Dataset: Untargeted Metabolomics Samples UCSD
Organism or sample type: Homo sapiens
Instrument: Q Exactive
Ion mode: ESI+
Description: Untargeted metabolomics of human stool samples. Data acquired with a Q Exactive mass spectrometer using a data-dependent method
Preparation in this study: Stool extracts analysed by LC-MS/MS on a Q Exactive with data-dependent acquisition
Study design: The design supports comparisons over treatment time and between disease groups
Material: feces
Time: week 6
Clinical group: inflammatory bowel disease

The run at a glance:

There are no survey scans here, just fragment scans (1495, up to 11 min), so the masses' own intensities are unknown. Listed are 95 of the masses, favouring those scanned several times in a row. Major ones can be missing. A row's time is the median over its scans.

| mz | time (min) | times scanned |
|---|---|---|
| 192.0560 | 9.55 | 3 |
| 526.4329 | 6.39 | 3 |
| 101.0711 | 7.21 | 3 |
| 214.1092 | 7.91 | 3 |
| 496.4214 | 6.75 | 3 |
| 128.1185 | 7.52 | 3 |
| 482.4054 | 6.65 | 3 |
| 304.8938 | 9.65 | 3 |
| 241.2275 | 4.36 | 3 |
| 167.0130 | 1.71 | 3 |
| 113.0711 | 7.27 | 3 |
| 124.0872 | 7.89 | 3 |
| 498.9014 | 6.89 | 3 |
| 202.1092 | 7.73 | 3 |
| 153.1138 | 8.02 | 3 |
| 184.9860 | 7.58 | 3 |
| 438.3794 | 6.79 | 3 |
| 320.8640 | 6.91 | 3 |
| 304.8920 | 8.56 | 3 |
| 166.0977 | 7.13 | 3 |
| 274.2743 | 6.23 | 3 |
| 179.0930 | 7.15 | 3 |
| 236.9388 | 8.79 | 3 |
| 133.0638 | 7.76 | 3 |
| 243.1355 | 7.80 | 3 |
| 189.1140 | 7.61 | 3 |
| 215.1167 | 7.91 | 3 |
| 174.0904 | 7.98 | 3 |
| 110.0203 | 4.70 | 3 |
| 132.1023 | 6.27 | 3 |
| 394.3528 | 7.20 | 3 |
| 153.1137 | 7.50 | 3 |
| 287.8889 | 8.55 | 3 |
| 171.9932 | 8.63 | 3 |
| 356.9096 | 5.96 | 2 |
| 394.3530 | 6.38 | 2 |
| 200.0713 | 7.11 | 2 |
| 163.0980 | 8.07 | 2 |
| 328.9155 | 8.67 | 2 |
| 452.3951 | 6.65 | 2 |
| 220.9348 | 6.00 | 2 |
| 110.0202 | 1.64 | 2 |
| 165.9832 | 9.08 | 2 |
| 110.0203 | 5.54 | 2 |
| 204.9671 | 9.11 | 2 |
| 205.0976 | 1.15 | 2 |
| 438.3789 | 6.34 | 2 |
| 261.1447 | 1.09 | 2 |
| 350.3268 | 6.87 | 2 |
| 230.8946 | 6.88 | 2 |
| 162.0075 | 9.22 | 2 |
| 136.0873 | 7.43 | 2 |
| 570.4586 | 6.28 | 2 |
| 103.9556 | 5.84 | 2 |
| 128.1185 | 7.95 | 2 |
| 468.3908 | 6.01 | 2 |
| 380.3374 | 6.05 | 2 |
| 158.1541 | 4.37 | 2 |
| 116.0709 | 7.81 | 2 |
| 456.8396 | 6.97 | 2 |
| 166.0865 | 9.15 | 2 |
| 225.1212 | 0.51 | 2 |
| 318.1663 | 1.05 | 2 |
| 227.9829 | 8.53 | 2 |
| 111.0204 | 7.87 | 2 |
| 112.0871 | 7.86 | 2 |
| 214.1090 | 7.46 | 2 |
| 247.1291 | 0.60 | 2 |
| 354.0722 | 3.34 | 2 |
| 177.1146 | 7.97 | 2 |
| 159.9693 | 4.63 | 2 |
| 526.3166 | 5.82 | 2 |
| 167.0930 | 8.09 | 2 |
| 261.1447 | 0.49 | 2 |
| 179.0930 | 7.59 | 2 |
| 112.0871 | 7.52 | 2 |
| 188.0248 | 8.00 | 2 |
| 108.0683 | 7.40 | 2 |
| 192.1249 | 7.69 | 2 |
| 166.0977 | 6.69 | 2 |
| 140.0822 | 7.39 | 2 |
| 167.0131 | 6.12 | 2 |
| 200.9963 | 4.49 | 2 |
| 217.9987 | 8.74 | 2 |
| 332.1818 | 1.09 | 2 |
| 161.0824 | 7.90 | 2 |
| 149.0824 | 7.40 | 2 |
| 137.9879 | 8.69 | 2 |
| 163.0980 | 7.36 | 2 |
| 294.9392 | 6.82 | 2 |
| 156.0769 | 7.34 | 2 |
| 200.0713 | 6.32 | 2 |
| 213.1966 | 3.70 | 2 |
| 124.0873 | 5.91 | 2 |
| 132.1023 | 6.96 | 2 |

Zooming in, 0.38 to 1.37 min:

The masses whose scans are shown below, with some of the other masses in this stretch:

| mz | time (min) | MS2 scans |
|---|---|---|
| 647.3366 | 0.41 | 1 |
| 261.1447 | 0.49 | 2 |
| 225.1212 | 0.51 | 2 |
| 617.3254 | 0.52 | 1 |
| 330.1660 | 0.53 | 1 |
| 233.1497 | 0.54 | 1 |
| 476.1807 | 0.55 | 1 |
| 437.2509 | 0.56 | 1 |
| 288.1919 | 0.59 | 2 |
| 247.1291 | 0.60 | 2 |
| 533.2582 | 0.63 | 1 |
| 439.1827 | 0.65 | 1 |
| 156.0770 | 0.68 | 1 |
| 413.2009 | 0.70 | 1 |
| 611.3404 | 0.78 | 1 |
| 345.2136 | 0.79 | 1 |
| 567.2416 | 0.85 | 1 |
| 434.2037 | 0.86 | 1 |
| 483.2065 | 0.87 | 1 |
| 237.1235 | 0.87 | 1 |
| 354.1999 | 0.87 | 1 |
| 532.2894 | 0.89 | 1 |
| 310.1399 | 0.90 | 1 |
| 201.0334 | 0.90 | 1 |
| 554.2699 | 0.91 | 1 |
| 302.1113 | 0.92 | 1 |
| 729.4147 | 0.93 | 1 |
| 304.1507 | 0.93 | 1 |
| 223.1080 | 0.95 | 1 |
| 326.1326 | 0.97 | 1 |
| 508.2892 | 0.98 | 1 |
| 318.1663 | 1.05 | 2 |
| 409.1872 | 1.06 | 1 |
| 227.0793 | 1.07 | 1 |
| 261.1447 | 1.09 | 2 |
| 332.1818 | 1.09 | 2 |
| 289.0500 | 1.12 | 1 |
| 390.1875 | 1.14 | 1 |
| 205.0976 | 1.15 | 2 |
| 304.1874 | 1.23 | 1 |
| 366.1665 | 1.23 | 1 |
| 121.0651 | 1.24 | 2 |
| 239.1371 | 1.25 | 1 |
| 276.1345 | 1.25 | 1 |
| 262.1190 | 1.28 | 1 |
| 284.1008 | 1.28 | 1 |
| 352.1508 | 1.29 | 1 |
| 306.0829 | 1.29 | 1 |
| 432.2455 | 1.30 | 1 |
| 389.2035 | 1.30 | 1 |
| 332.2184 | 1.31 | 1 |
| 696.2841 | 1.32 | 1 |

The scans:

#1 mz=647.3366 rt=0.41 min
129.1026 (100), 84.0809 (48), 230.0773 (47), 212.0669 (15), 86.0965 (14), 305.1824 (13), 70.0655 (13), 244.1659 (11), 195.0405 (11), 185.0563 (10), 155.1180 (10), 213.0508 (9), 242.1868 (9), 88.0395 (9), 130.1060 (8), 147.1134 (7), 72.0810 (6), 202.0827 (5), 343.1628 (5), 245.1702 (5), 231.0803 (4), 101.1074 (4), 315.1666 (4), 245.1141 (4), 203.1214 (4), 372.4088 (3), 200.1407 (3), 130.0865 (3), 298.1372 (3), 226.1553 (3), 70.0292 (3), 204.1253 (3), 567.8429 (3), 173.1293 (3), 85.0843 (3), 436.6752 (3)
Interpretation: Tentative composition C26H47N8O11+.
Peak assignments: 70.0655 C4H8N+; 72.0810 C4H10N+; 84.0809 C5H10N+; 86.0965 C5H12N+; 88.0395 C3H6NO2+; 101.1074 C5H13N2+; 129.1026 C6H13N2O+; 147.1134 C6H15N2O2+; 155.1180 C8H15N2O+; 195.0405 C8H7N2O4+; 202.0827 C7H12N3O4+; 212.0669 C8H10N3O4+; 213.0508 C8H9N2O5+; 230.0773 C8H12N3O5+; 242.1868 C12H24N3O2+; 244.1659 C11H22N3O3+; 305.1824 C12H25N4O5+

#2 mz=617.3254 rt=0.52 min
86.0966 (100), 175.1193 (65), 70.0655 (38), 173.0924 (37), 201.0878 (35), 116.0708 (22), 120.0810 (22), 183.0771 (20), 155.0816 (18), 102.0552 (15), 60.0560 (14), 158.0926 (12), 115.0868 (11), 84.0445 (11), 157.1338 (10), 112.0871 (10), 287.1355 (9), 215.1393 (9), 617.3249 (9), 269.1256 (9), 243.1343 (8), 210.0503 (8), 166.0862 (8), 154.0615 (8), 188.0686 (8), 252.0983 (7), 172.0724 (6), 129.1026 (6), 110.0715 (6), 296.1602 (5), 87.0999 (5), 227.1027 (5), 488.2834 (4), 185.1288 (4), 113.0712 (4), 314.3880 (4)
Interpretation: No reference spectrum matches. Candidate ion formulas, none certain: C25H45N8O10+, score 0.16. Fragments with one fitting formula: 173.0924 C7H13N2O3+, 172.0724 C6H10N3O3+, 158.0926 C6H12N3O2+, 157.1338 C8H17N2O+, 155.0816 C7H11N2O2+, 154.0615 C6H8N3O2+, 129.1026 C6H13N2O+, 120.0810 C8H10N+, 116.0708 C5H10NO2+, 115.0868 C5H11N2O+, 112.0871 C5H10N3+, 110.0715 C5H8N3+, 102.0552 C4H8NO2+, 86.0966 C5H12N+, 84.0445 C4H6NO+, 70.0655 C4H8N+.

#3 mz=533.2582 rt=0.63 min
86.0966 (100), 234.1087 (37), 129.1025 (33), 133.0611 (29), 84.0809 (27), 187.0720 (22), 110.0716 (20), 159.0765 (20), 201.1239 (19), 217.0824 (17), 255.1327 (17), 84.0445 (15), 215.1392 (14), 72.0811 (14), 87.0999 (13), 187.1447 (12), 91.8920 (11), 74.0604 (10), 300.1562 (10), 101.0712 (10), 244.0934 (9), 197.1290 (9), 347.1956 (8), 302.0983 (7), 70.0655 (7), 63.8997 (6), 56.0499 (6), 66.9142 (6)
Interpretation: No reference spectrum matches. No confident formula. Fragments with one fitting formula: 159.0765 C6H11N2O3+, 129.1025 C6H13N2O+, 110.0716 C5H8N3+, 101.0712 C4H9N2O+, 86.0966 C5H12N+, 84.0809 C5H10N+, 84.0445 C4H6NO+, 74.0604 C3H8NO+, 72.0811 C4H10N+, 70.0655 C4H8N+, 56.0499 C3H6N+.

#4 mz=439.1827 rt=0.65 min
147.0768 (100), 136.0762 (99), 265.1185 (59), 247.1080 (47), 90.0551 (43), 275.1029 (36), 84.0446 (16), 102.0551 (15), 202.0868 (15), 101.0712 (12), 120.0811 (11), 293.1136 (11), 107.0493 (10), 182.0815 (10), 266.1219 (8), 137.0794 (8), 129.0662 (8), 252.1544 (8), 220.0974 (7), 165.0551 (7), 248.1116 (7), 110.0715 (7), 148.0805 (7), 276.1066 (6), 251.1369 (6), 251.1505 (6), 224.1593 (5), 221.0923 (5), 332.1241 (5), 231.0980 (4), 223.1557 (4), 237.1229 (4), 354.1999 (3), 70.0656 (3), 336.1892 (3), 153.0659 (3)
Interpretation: Likely formula C19H26N4O8 ([M+H]+, ion C19H27N4O8+).
Peak assignments: 84.0446 C4H6NO+; 90.0551 C3H8NO2+; 101.0712 C4H9N2O+; 102.0551 C4H8NO2+; 107.0493 C7H7O+; 110.0715 C5H8N3+; 120.0811 C8H10N+; 129.0662 C5H9N2O2+; 136.0762 C8H10NO+; 147.0768 C5H11N2O3+; 165.0551 C9H9O3+; 182.0815 C9H12NO3+; 202.0868 C12H12NO2+; 220.0974 C12H14NO3+; 221.0923 C11H13N2O3+; 223.1557 C11H19N4O+; 231.0980 C9H15N2O5+; 247.1080 C13H15N2O3+; 251.1505 C12H19N4O2+; 265.1185 C13H17N2O4+; 275.1029 C14H15N2O4+; 293.1136 C14H17N2O5+; 332.1241 C16H18N3O5+
Structure candidates for C19H26N4O8 [M+H]+, most likely first: Glu-Tyr-Gln, NC(=O)CCC(NC(=O)C(Cc1ccc(O)cc1)NC(=O)C(N)CCC(=O)O)C(=O)O: 0.07; CC(NC(=O)C(Cc1ccc(O)cc1)NC(=O)C(N)CCC(=O)O)C(=O)NCC(=O)O: 0.07; CC(NC(=O)C(CCC(=O)O)NC(=O)C(N)Cc1ccc(O)cc1)C(=O)NCC(=O)O: 0.06; CC(NC(=O)CNC(=O)C(Cc1ccc(O)cc1)NC(=O)C(N)CCC(=O)O)C(=O)O (in silico): 0.05; Tyr-Glu-Gln, NC(=O)CCC(NC(=O)C(CCC(=O)O)NC(=O)C(N)Cc1ccc(O)cc1)C(=O)O: 0.05; other: 0.70

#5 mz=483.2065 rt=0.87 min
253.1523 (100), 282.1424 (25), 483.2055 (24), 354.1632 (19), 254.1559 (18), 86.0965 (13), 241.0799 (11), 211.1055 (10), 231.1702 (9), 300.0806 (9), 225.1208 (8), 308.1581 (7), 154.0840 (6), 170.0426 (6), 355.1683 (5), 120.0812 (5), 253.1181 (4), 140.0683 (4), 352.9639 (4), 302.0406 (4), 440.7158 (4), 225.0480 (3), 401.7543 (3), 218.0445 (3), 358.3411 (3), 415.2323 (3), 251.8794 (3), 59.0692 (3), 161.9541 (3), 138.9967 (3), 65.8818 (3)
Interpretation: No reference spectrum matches. No confident formula. Losses from the precursor: C5H7NO3 to 354.1632. Fragments with one fitting formula: 86.0965 C5H12N+.

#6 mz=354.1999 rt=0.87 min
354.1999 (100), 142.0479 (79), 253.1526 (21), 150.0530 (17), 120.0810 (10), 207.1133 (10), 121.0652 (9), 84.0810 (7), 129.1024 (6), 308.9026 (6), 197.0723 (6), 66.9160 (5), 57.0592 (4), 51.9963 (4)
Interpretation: Likely formula C15H29N3O5 ([M+Na]+, ion C15H29N3NaO5+). This ion alone may not settle the call.
Peak assignments: 84.0810 C5H10N+; 120.0810 C8H10N+; 121.0652 C8H9O+; 129.1024 C6H13N2O+; 142.0479 C4H9NNaO3+; 150.0530 C6H9NNaO2+; 253.1526 C11H22N2NaO3+; 354.1999 C15H29N3NaO5+ (precursor)

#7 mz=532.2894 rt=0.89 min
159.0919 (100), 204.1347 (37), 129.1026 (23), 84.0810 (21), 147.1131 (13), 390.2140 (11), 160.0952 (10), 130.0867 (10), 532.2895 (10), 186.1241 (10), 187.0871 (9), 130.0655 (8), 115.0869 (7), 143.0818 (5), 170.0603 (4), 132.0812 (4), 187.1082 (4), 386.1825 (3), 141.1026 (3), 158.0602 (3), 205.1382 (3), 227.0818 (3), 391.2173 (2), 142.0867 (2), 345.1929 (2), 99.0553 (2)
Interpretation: Likely CC(N)C(=O)NC(C)C(=O)NC(Cc1c[nH]c2ccccc12)C(=O)NCC(=O)NC(CCCCN)C(=O)O or a close isomer (C25H37N7O6, [M+H]+). Likely class: Polypeptides.
Peak assignments: 84.0810 C5H10N+; 115.0869 C5H11N2O+; 129.1026 C6H13N2O+; 130.0655 C9H8N+; 130.0867 C6H12NO2+; 132.0812 C9H10N+; 143.0818 C6H11N2O2+; 147.1131 C6H15N2O2+; 159.0919 C10H11N2+; 170.0603 C11H8NO+; 186.1241 C8H16N3O2+; 187.0871 C11H11N2O+; 204.1347 C8H18N3O3+; 390.2140 C19H28N5O4+; 532.2895 C25H38N7O6+ (precursor)

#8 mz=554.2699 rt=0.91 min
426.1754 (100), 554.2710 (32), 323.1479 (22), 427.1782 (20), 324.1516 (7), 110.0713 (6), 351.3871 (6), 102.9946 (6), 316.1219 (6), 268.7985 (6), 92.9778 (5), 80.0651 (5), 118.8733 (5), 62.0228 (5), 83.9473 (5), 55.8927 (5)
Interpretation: Comes out with scan 7, and the two masses fit one molecule, C25H37N7O6, as [M+H]+ there and [M+Na]+ here. Tentatively CC(N)C(=O)NC(C)C(=O)NC(Cc1c[nH]c2ccccc12)C(=O)NCC(=O)NC(CCCCN)C(=O)O or a related isomer (C25H37N7O6, [M+Na]+). This ion alone may not settle the call.
Peak assignments: 62.0228 CH4NO2+; 110.0713 C5H8N3+; 426.1754 C19H25N5NaO5+; 554.2710 C25H37N7NaO6+ (precursor)

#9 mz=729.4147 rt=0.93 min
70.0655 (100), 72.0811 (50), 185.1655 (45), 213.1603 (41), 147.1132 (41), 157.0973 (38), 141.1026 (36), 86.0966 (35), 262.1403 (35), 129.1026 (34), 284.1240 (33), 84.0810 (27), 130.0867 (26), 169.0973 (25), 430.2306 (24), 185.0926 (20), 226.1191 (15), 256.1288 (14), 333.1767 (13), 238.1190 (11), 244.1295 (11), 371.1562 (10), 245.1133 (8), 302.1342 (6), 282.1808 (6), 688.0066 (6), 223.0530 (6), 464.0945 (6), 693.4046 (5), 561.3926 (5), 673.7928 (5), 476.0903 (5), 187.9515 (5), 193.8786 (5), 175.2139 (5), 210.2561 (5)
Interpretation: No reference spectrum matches. No confident formula. Fragments with one fitting formula: 169.0973 C8H13N2O2+, 157.0973 C7H13N2O2+, 147.1132 C6H15N2O2+, 141.1026 C7H13N2O+, 130.0867 C6H12NO2+, 129.1026 C6H13N2O+, 86.0966 C5H12N+, 84.0810 C5H10N+, 72.0811 C4H10N+, 70.0655 C4H8N+.

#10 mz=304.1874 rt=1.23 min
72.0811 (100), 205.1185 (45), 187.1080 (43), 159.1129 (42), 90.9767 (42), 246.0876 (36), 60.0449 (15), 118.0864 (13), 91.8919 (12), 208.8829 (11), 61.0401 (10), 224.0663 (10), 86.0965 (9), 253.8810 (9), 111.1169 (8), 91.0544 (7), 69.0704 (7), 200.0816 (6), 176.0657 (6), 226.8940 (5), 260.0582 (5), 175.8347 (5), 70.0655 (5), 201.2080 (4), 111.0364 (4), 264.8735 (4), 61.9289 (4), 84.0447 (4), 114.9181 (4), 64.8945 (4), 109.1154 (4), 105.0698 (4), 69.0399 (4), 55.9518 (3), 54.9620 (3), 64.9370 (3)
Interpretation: Tentatively Val-Ser-Val, CC(C)C(N)C(=O)NC(CO)C(=O)NC(C(=O)O)C(C)C or a related isomer (C13H25N3O5, [M+H]+).
Peak assignments: 60.0449 C2H6NO+; 69.0704 C5H9+; 70.0655 C4H8N+; 72.0811 C4H10N+; 86.0965 C5H12N+; 91.0544 C7H7+; 111.1169 C8H15+; 118.0864 C5H12NO2+; 159.1129 C7H15N2O2+; 187.1080 C8H15N2O3+; 205.1185 C8H17N2O4+
Structure candidates for C13H25N3O5 [M+H]+, most likely first: Val-Ser-Val, CC(C)C(N)C(=O)NC(CO)C(=O)NC(C(=O)O)C(C)C: 0.38; other: 0.62

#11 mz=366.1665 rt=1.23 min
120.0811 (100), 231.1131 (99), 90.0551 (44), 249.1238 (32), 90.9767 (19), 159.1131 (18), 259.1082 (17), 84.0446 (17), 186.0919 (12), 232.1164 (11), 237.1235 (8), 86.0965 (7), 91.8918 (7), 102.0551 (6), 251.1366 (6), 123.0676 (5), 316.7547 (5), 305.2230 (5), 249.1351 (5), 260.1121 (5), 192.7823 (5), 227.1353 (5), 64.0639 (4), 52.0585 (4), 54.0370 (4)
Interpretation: Tentatively Glu-Phe-Ala, CC(NC(=O)C(Cc1ccccc1)NC(=O)C(N)CCC(=O)O)C(=O)O or a related isomer (C17H23N3O6, [M+H]+). Likely class: Polypeptides.
Peak assignments: 84.0446 C4H6NO+; 86.0965 C5H12N+; 90.0551 C3H8NO2+; 102.0551 C4H8NO2+; 120.0811 C8H10N+; 159.1131 C7H15N2O2+; 186.0919 C12H12NO+; 231.1131 C13H15N2O2+; 237.1235 C12H17N2O3+; 249.1238 C13H17N2O3+; 259.1082 C14H15N2O3+

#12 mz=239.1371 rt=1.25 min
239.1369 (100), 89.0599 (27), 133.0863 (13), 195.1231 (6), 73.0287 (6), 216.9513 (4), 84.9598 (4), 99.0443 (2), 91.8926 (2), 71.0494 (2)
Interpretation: Likely formula C10H20N2O3 ([M+Na]+, ion C10H20N2NaO3+). Likely class: Carboxylic acids and derivatives. This ion alone may not settle the call.
Peak assignments: 71.0494 C4H7O+; 73.0287 C3H5O2+; 89.0599 C4H9O2+; 99.0443 C5H7O2+; 133.0863 C6H13O3+; 239.1369 C10H20N2NaO3+ (precursor)

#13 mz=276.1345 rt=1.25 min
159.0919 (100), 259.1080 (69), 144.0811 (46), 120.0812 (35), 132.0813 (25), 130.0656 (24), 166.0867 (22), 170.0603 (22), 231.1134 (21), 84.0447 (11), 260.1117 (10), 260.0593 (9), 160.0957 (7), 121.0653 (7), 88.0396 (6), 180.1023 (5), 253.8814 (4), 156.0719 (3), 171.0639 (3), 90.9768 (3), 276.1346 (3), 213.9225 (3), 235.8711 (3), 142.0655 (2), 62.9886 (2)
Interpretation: Likely tryptophylalanine, CC(NC(=O)C(N)Cc1c[nH]c2ccccc12)C(=O)O or a close isomer (C14H17N3O3, [M+H]+). Likely class: Carboxylic acids and derivatives.
Peak assignments: 84.0447 C4H6NO+; 88.0396 C3H6NO2+; 120.0812 C8H10N+; 121.0653 C8H9O+; 130.0656 C9H8N+; 132.0813 C9H10N+; 144.0811 C10H10N+; 159.0919 C10H11N2+; 166.0867 C9H12NO2+; 170.0603 C11H8NO+; 180.1023 C10H14NO2+; 231.1134 C13H15N2O2+; 259.1080 C14H15N2O3+; 276.1346 C14H18N3O3+ (precursor)

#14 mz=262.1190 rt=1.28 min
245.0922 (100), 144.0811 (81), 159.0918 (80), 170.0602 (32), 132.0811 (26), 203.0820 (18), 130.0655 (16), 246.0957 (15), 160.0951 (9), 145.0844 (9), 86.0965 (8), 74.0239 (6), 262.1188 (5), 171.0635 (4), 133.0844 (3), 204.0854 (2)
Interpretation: [M+H]+, C13H15N3O3, NC(Cc1c[nH]c2ccccc12)C(=O)NCC(=O)O, Trp-gly [level 2]. Compound class: Organic acids and derivatives / Carboxylic acids and derivatives.
Peak assignments: 74.0239 C2H4NO2+; 130.0655 C9H8N+ indolylmethyl (quinolinium); 132.0811 C9H10N+ from *Cc1c[nH]c2ccccc12; 144.0811 C10H10N+; 159.0918 C10H11N2+ tryptophan immonium; 170.0602 C11H8NO+; 203.0820 C11H11N2O2+; 245.0922 C13H13N2O3+; 262.1188 C13H16N3O3+ (precursor)

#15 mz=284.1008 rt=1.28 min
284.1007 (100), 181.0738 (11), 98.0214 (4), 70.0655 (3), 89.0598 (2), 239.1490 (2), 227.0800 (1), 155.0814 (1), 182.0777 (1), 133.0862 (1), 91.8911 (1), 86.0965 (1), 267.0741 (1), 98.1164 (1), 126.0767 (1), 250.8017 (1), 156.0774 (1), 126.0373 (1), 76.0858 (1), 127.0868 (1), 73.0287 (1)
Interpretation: Appears at about the same time as scan 14, and the two masses fit one molecule, C13H15N3O3, as [M+H]+ there and [M+Na]+ here. The ion is then C13H15N3NaO3+.
Peak assignments: 70.0655 C4H8N+; 73.0287 C3H5O2+; 86.0965 C5H12N+; 98.0214 C2H5NNaO2+; 127.0868 C6H11N2O+; 155.0814 C7H11N2O2+; 156.0774 C6H10N3O2+; 181.0738 C10H10N2Na+; 227.0800 C11H12N2NaO2+; 267.0741 C13H12N2NaO3+; 284.1007 C13H15N3NaO3+ (precursor)
Structure candidates for C13H15N3O3 [M+Na]+, most likely first: Glycyl-tryptophan, NCC(=O)NC(Cc1c[nH]c2ccccc12)C(=O)O: 0.49; Trp-gly, NC(Cc1c[nH]c2ccccc12)C(=O)NCC(=O)O: 0.09; 3-(1H-indol-3-yl)-2-(methylcarbamoylamino)propanoic acid, CNC(=O)NC(Cc1c[nH]c2ccccc12)C(=O)O: 0.05; other: 0.37

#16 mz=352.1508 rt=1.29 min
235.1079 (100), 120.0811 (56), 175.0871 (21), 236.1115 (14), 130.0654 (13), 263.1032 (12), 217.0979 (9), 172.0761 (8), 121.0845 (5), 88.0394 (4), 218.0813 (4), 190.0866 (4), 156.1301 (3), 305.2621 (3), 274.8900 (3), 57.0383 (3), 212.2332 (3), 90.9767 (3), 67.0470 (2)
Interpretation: Tentatively Asp-Phe-Ala, CC(NC(=O)C(Cc1ccccc1)NC(=O)C(N)CC(=O)O)C(=O)O or a related isomer (C16H21N3O6, [M+H]+). Likely class: Polypeptides.
Peak assignments: 120.0811 C8H10N+; 130.0654 C9H8N+; 172.0761 C11H10NO+; 175.0871 C10H11N2O+; 217.0979 C12H13N2O2+; 235.1079 C12H15N2O3+; 263.1032 C13H15N2O4+

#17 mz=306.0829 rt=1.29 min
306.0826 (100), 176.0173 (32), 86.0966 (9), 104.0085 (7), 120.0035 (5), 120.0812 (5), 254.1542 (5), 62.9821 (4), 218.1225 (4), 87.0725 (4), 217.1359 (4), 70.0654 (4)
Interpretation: Appears at about the same time as scan 14, and the two masses fit one molecule, C13H15N3O3, as [M+H]+ there and [M+2Na-H]+ here. Going by this scan only: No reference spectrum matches. Candidate ion formulas, none certain: C15H17ClN3S+, score 0.97. Top candidate: [M+H]+ of C15H16ClN3S. Assuming C15H17ClN3S+: fragment formulas: 120.0812 C8H10N+, 86.0966 C5H12N+, 70.0654 C4H8N+.

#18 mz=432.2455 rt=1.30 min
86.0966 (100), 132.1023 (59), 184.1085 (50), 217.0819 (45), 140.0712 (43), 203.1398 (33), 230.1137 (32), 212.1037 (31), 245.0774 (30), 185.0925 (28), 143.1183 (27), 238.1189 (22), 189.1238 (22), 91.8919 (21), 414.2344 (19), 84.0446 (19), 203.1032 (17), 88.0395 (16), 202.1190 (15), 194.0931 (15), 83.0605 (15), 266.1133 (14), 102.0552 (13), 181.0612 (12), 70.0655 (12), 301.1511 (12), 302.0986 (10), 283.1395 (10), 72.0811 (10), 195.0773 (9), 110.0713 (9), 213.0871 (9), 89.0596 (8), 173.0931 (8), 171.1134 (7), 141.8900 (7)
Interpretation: Likely formula C18H33N5O7 ([M+H]+, ion C18H34N5O7+).
Peak assignments: 70.0655 C4H8N+; 72.0811 C4H10N+; 83.0605 C4H7N2+; 84.0446 C4H6NO+; 86.0966 C5H12N+; 88.0395 C3H6NO2+; 89.0596 C4H9O2+; 102.0552 C4H8NO2+; 110.0713 C5H8N3+; 132.1023 C6H14NO2+; 140.0712 C7H10NO2+; 143.1183 C7H15N2O+; 171.1134 C8H15N2O2+; 173.0931 C7H13N2O3+; 181.0612 C8H9N2O3+; 184.1085 C8H14N3O2+; 185.0925 C8H13N2O3+; 189.1238 C8H17N2O3+; 194.0931 C9H12N3O2+; 195.0773 C9H11N2O3+; 202.1190 C8H16N3O3+; 203.1032 C8H15N2O4+; 203.1398 C9H19N2O3+; 212.1037 C9H14N3O3+; 213.0871 C9H13N2O4+; 217.0819 C8H13N2O5+; 230.1137 C9H16N3O4+; 238.1189 C11H16N3O3+; 245.0774 C9H13N2O6+; 301.1511 C12H21N4O5+; 302.0986 C11H16N3O7+; 414.2344 C18H32N5O6+
Structure candidates for C18H33N5O7 [M+H]+, most likely first: CC(C)CC(NC(=O)C(C)NC(=O)C(NC(=O)C(N)CCC(N)=O)C(C)O)C(=O)O (in silico): 0.11; CCC(C)C(NC(=O)C(C)NC(=O)C(NC(=O)C(N)CCC(N)=O)C(C)O)C(=O)O (in silico): 0.05; other: 0.84

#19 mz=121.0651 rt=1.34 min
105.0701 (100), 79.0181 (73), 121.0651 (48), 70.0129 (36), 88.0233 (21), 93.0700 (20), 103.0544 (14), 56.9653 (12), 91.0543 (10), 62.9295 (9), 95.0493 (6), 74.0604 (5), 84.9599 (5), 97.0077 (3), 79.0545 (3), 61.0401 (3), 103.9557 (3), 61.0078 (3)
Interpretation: Composition C8H9O+; not identified further. Possibly formed in the source.

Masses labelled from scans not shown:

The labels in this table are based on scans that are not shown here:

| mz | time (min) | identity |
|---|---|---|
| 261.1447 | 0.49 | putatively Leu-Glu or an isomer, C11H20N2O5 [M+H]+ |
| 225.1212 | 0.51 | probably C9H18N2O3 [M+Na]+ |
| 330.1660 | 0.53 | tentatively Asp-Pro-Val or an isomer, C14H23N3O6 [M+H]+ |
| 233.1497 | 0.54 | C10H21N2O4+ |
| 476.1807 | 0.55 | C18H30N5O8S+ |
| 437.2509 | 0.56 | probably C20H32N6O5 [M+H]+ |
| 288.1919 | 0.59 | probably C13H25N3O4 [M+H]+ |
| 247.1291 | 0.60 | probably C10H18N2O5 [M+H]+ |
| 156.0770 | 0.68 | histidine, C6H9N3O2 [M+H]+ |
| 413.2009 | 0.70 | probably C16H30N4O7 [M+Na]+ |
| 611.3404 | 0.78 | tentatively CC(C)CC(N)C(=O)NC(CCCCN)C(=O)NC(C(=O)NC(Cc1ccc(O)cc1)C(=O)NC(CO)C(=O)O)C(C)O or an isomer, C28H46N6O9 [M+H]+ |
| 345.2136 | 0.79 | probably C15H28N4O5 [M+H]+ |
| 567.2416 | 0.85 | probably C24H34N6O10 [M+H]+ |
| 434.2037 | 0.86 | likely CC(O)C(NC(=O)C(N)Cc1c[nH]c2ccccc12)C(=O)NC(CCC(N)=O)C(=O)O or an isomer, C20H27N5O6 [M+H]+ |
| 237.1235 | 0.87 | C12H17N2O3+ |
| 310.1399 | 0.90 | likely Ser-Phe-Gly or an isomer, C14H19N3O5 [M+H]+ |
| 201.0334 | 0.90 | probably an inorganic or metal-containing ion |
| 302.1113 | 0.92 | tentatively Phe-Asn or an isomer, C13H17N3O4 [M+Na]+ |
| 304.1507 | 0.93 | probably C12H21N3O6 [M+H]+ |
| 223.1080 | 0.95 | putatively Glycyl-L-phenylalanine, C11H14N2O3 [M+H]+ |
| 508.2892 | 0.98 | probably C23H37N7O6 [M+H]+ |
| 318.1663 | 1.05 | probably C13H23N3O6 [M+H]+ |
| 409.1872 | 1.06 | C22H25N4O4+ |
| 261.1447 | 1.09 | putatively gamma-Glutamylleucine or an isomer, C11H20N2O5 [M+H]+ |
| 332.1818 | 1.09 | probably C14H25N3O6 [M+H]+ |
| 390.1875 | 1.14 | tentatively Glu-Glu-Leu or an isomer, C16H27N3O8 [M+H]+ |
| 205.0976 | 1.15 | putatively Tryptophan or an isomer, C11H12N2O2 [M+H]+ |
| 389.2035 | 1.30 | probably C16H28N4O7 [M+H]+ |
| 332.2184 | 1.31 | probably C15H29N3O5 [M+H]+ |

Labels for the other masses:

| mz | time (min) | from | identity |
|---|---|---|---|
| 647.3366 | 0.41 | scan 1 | tentatively C26H47N8O11+ |
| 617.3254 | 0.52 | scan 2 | unknown |
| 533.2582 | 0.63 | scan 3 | unknown |
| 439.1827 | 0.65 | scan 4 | probably C19H26N4O8 [M+H]+ |
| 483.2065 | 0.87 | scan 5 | unknown |
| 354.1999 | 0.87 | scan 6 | probably C15H29N3O5 [M+Na]+ |
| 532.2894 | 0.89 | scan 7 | likely CC(N)C(=O)NC(C)C(=O)NC(Cc1c[nH]c2ccccc12)C(=O)NCC(=O)NC(CCCCN)C(=O)O or an isomer, C25H37N7O6 [M+H]+ |
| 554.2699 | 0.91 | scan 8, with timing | probably [M+Na]+ of the molecule that gives 532.2894 (C25H37N7O6) |
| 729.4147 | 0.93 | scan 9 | unknown |
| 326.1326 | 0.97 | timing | probably [M+Na]+ of the molecule that gives 304.1507 (C12H21N3O6) |
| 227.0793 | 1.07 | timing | probably [M+Na]+ of the molecule that gives 205.0976 (putatively Tryptophan or an isomer) |
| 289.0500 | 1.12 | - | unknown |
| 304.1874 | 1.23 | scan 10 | tentatively Val-Ser-Val or an isomer, C13H25N3O5 [M+H]+ |
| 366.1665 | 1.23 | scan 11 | tentatively Glu-Phe-Ala or an isomer, C17H23N3O6 [M+H]+ |
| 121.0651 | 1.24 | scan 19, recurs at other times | probably C8H9O+ (perhaps background, or a peak's tail) |
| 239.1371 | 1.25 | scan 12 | probably C10H20N2O3 [M+Na]+ |
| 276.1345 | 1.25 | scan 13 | likely tryptophylalanine or an isomer, C14H17N3O3 [M+H]+ |
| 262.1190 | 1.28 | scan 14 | putatively Trp-gly, C13H15N3O3 [M+H]+ |
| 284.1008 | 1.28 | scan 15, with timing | probably [M+Na]+ of the molecule that gives 262.1190 (putatively Trp-gly) |
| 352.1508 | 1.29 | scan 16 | tentatively Asp-Phe-Ala or an isomer, C16H21N3O6 [M+H]+ |
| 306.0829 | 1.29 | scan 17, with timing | probably [M+2Na-H]+ of the molecule that gives 262.1190 (putatively Trp-gly) |
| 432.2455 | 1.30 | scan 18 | probably C18H33N5O7 [M+H]+ |
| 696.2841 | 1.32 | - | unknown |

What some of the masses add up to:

- At 0.89 min, 2 masses probably come from one molecule, likely CC(N)C(=O)NC(C)C(=O)NC(Cc1c[nH]c2ccccc12)C(=O)NCC(=O)NC(CCCCN)C(=O)O or an isomer (C25H37N7O6): 532.2894 [M+H]+ and 554.2699 [M+Na]+.
- At 0.93 min, 2 masses probably come from one molecule, C12H21N3O6: 304.1507 [M+H]+ and 326.1326 [M+Na]+.
- At 1.15 min, 2 masses probably come from one molecule, putatively Tryptophan or an isomer (C11H12N2O2): 205.0976 [M+H]+ and 227.0793 [M+Na]+.
- At 1.28 min, 3 masses probably come from one molecule, putatively Trp-gly (C13H15N3O3): 262.1190 [M+H]+, 284.1008 [M+Na]+ and 306.0829 [M+2Na-H]+.